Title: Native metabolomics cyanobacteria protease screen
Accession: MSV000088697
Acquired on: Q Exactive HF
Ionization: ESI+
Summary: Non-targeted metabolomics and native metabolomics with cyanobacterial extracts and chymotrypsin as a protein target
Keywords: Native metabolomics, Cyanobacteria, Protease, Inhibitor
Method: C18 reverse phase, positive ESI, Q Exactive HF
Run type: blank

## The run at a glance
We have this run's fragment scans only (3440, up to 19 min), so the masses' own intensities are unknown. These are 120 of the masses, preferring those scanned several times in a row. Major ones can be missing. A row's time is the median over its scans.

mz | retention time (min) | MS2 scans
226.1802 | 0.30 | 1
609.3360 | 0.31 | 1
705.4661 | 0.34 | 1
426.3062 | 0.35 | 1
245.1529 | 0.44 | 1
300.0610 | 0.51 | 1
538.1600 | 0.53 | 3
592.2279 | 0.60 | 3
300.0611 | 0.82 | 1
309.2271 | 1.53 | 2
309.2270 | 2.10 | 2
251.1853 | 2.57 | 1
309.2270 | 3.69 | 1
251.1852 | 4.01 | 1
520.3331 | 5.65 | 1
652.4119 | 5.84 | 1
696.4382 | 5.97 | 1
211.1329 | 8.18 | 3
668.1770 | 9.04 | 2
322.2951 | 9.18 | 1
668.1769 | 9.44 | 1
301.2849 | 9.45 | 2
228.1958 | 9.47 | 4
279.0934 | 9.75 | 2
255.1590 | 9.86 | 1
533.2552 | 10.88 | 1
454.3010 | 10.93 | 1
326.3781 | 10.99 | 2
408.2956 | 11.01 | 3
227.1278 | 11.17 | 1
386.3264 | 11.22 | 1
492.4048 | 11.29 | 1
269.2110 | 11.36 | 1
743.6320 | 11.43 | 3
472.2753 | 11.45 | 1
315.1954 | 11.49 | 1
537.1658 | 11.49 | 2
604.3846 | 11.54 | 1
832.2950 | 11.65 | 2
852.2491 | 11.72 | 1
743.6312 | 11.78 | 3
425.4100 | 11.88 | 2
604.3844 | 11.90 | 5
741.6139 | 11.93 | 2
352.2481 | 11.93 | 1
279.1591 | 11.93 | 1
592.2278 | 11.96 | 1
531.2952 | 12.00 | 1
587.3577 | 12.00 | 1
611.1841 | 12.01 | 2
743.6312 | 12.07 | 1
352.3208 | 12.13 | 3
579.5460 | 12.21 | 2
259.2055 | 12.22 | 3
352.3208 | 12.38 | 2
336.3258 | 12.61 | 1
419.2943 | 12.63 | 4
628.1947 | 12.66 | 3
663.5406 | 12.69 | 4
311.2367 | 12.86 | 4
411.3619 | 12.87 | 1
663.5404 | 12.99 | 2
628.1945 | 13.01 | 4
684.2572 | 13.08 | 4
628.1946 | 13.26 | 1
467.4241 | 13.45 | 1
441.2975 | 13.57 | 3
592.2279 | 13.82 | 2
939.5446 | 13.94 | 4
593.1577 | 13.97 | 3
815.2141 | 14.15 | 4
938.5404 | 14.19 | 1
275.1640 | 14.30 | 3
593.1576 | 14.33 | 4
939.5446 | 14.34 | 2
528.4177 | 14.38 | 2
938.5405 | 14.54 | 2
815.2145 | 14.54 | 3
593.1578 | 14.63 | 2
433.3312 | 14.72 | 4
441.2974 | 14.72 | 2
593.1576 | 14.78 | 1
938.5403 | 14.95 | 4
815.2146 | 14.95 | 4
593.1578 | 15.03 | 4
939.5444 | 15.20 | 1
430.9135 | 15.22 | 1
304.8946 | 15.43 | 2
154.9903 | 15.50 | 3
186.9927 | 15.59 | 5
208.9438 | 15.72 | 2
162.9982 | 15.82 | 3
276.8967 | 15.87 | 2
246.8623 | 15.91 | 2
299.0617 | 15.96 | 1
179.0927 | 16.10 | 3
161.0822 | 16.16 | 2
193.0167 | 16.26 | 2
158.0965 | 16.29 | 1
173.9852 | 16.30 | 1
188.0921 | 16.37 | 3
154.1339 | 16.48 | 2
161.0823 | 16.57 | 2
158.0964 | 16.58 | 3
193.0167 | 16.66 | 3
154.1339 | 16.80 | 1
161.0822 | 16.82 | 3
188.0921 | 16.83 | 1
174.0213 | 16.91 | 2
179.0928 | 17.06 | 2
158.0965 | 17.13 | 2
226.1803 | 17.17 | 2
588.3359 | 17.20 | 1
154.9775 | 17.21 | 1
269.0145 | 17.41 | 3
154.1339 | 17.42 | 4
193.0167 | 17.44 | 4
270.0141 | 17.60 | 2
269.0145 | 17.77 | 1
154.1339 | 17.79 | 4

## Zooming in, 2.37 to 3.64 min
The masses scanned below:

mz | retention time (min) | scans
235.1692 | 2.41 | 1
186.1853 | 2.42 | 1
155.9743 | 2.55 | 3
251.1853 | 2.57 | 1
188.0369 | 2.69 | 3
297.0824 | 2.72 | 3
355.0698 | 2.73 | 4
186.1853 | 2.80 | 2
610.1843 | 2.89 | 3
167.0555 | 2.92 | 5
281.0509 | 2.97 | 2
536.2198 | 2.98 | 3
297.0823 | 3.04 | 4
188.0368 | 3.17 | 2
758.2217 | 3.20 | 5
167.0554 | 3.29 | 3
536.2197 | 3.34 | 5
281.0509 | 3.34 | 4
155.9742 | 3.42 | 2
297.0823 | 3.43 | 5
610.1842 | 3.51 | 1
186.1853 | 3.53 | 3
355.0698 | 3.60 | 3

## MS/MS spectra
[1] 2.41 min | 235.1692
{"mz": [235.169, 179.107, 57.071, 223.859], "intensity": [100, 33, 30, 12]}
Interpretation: Tentatively 3,5-Ditert-butyl-4-hydroxybenzaldehyde, CC(C)(C)c1cc(C=O)cc(C(C)(C)C)c1O or a related isomer (C15H22O2, [M+H]+).
Peak formulas, by exact mass: m/z 57.071 C4H9+; m/z 179.107 C11H15O2+ loss of C4H8; m/z 235.169 precursor
Possible structures for C15H22O2 [M+H]+ (probability): 0.48 3,5-Ditert-butyl-4-hydroxybenzaldehyde, CC(C)(C)c1cc(C=O)cc(C(C)(C)C)c1O; 0.18 3,5-Di-tert-butylsalicylaldehyde, CC(C)(C)c1cc(C=O)c(O)c(C(C)(C)C)c1; 0.34 not listed

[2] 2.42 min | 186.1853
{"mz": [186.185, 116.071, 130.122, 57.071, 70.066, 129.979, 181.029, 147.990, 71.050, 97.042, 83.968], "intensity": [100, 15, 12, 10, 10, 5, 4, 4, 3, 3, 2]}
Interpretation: Likely formula C11H23NO ([M+H]+, ion C11H24NO+).
Peak formulas, by exact mass: m/z 57.071 C4H9+; m/z 70.066 C4H8N+; m/z 71.050 C4H7O+; m/z 130.122 C7H16NO+ loss of C4H8; m/z 186.185 precursor

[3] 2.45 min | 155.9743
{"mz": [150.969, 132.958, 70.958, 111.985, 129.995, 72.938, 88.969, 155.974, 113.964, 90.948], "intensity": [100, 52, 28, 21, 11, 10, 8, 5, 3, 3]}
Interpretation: Likely inorganic or metal-containing ion.

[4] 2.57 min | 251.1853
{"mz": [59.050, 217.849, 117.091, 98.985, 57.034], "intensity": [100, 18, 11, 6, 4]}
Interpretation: [M+H]+ of C12H26O5; best candidate, uncertain: Tetrapropylene glycol, CC(O)COC(C)COC(C)COC(C)CO. Likely class: Organooxygen compounds.
Peak formulas, by exact mass: m/z 59.050 C3H7O+; m/z 117.091 C6H13O2+
Possible structures for C12H26O5 [M+H]+ (probability): 0.52 Tetrapropylene glycol, CC(O)COC(C)COC(C)COC(C)CO; 0.07 CC(O)COCC(C)OC(C)COCC(C)O; 0.06 1-[2-[2-(2-hydroxypropoxy)propoxy]propoxy]propan-2-ol, CC(O)COCC(C)OCC(C)OCC(C)O; 0.04 3-[3-[3-(3-hydroxypropoxy)propoxy]propoxy]propan-1-ol, OCCCOCCCOCCCOCCCO; 0.31 not listed

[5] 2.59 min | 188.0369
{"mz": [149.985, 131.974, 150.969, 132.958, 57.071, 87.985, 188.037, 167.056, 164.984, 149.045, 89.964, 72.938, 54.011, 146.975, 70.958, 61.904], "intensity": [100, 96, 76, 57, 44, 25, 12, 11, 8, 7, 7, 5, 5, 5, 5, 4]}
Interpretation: Likely inorganic or metal-containing ion.

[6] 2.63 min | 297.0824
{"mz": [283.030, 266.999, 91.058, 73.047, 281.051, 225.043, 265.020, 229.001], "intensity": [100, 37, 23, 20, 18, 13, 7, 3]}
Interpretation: Likely iron adduct ion: FeC10H25O4S+.

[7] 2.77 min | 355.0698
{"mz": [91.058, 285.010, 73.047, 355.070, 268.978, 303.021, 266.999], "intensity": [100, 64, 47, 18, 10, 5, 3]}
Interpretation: Likely siloxane background ion.

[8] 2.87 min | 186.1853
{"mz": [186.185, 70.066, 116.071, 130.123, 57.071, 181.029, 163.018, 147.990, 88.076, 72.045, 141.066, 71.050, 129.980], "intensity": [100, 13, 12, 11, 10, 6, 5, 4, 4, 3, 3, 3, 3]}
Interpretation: Likely formula C11H23NO ([M+H]+, ion C11H24NO+).
Peak formulas, by exact mass: m/z 57.071 C4H9+; m/z 70.066 C4H8N+; m/z 71.050 C4H7O+; m/z 72.045 C3H6NO+; m/z 88.076 C4H10NO+ loss of C7H14; m/z 130.123 C7H16NO+ loss of C4H8; m/z 186.185 precursor

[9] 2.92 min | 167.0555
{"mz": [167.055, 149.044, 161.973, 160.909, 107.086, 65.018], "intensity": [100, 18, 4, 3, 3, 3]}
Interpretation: Likely formula C5H10O6 ([M+H]+, ion C5H11O6+).
Peak formulas, by exact mass: m/z 149.044 C5H9O5+ loss of H2O; m/z 167.055 precursor
Possible structures for C5H10O6 [M+H]+ (probability): 0.34 Xylonic acid, O=C(O)C(O)C(O)C(O)CO; 0.66 not listed

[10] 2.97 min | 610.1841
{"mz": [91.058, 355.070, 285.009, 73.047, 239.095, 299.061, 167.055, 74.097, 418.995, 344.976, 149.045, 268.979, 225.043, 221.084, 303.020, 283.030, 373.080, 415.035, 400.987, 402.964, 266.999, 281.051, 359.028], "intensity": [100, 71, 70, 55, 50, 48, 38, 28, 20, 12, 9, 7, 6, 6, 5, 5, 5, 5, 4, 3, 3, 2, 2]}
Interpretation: Likely siloxane background ion.

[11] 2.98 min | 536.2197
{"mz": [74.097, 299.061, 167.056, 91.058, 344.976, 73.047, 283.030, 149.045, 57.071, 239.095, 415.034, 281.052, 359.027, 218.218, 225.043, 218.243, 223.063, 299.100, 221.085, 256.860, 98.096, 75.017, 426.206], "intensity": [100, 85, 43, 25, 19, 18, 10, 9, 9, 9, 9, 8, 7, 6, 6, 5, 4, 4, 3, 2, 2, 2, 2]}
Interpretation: Likely siloxane background ion.

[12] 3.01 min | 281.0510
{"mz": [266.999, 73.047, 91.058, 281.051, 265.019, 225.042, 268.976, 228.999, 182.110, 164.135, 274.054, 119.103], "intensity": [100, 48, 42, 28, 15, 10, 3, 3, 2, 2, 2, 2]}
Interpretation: Likely siloxane background ion.

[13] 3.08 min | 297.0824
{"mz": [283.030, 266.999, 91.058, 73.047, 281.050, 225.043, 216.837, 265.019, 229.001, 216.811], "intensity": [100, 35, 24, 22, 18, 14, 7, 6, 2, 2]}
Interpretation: Likely iron adduct ion: FeC10H25O4S+.

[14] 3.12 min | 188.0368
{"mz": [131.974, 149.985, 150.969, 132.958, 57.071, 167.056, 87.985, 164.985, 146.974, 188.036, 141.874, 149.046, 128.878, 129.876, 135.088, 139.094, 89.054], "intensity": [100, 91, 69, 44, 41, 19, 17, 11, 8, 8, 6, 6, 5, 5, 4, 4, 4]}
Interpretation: Likely inorganic or metal-containing ion.

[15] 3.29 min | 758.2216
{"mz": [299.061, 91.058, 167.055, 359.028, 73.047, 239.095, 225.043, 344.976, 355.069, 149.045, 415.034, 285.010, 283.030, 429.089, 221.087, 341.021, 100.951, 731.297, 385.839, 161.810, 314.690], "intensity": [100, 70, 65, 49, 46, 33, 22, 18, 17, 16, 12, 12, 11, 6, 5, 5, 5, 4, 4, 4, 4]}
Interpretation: Likely siloxane background ion.

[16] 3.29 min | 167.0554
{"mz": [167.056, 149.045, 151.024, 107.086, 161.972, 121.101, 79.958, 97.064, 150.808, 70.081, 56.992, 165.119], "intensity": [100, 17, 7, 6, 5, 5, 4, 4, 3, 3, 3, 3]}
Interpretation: Likely formula C5H10O6 ([M+H]+, ion C5H11O6+).

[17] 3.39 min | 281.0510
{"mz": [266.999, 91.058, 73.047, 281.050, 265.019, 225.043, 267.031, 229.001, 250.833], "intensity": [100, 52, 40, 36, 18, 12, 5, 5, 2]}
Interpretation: Likely siloxane background ion.

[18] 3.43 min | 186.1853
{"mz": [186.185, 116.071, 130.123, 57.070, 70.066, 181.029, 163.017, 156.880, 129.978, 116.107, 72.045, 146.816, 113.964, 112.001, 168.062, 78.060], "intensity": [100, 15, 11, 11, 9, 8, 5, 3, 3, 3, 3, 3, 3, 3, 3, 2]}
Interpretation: Ion formula C11H24NO+; adduct and structure open. This scan alone may not settle the call.

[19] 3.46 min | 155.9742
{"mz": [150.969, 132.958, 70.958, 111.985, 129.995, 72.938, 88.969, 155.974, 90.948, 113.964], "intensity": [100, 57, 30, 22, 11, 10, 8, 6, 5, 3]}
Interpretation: Likely inorganic or metal-containing ion.

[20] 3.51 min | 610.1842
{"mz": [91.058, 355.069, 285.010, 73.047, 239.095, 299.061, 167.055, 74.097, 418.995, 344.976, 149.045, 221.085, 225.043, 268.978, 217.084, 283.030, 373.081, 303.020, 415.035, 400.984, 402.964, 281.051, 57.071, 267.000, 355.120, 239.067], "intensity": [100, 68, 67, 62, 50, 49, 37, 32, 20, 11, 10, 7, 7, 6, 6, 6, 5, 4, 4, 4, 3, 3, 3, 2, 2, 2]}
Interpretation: Likely siloxane background ion.

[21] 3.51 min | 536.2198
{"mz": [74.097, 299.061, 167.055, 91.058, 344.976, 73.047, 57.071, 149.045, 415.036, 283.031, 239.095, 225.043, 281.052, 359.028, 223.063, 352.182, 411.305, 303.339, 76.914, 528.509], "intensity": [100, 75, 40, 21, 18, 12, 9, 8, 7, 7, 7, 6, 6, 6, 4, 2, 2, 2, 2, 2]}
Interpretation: Likely siloxane background ion.

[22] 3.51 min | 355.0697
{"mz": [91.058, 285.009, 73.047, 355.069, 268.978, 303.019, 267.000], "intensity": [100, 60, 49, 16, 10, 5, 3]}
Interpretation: Likely siloxane background ion.

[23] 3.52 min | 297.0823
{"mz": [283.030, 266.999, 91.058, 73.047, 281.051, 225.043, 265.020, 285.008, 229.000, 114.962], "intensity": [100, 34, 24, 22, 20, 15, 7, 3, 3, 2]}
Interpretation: Likely iron adduct ion: FeC10H25O4S+.

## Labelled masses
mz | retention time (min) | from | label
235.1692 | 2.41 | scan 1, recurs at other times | tentatively 3,5-Ditert-butyl-4-hydroxybenzaldehyde or an isomer, C15H22O2 [M+H]+, usually a lab contaminant (perhaps background, or a peak's tail)
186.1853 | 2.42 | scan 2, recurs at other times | probably C11H23NO [M+H]+ (perhaps background, or a peak's tail)
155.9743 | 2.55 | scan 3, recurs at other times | probably an inorganic or metal-containing ion (perhaps background, or a peak's tail)
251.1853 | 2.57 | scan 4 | tentatively Tetrapropylene glycol, C12H26O5 [M+H]+, usually a lab contaminant
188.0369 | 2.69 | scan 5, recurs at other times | probably an inorganic or metal-containing ion (perhaps background, or a peak's tail)
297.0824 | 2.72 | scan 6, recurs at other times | probably an iron adduct ion (perhaps background, or a peak's tail)
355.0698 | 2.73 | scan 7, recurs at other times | probably a siloxane background ion (perhaps background, or a peak's tail)
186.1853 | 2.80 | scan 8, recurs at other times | probably C11H23NO [M+H]+ (perhaps background, or a peak's tail)
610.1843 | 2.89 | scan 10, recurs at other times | probably a siloxane background ion (perhaps background, or a peak's tail)
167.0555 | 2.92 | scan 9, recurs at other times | probably C5H10O6 [M+H]+ (perhaps background, or a peak's tail)
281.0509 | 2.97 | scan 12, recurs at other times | probably a siloxane background ion (perhaps background, or a peak's tail)
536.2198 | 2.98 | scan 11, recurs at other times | probably a siloxane background ion (perhaps background, or a peak's tail)
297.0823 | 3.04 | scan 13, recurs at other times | probably an iron adduct ion (perhaps background, or a peak's tail)
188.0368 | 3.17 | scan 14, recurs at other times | probably an inorganic or metal-containing ion (perhaps background, or a peak's tail)
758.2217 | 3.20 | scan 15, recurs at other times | probably a siloxane background ion (perhaps background, or a peak's tail)
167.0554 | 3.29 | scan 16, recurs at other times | probably C5H10O6 [M+H]+ (perhaps background, or a peak's tail)
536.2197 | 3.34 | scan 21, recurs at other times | probably a siloxane background ion (perhaps background, or a peak's tail)
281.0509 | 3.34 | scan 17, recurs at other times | probably a siloxane background ion (perhaps background, or a peak's tail)
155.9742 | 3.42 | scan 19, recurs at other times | probably an inorganic or metal-containing ion (perhaps background, or a peak's tail)
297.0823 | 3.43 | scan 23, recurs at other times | probably an iron adduct ion (perhaps background, or a peak's tail)
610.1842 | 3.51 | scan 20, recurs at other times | probably a siloxane background ion (perhaps background, or a peak's tail)
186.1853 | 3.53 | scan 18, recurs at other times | probably C11H24NO+ (perhaps background, or a peak's tail)
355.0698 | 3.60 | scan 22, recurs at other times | probably a siloxane background ion (perhaps background, or a peak's tail)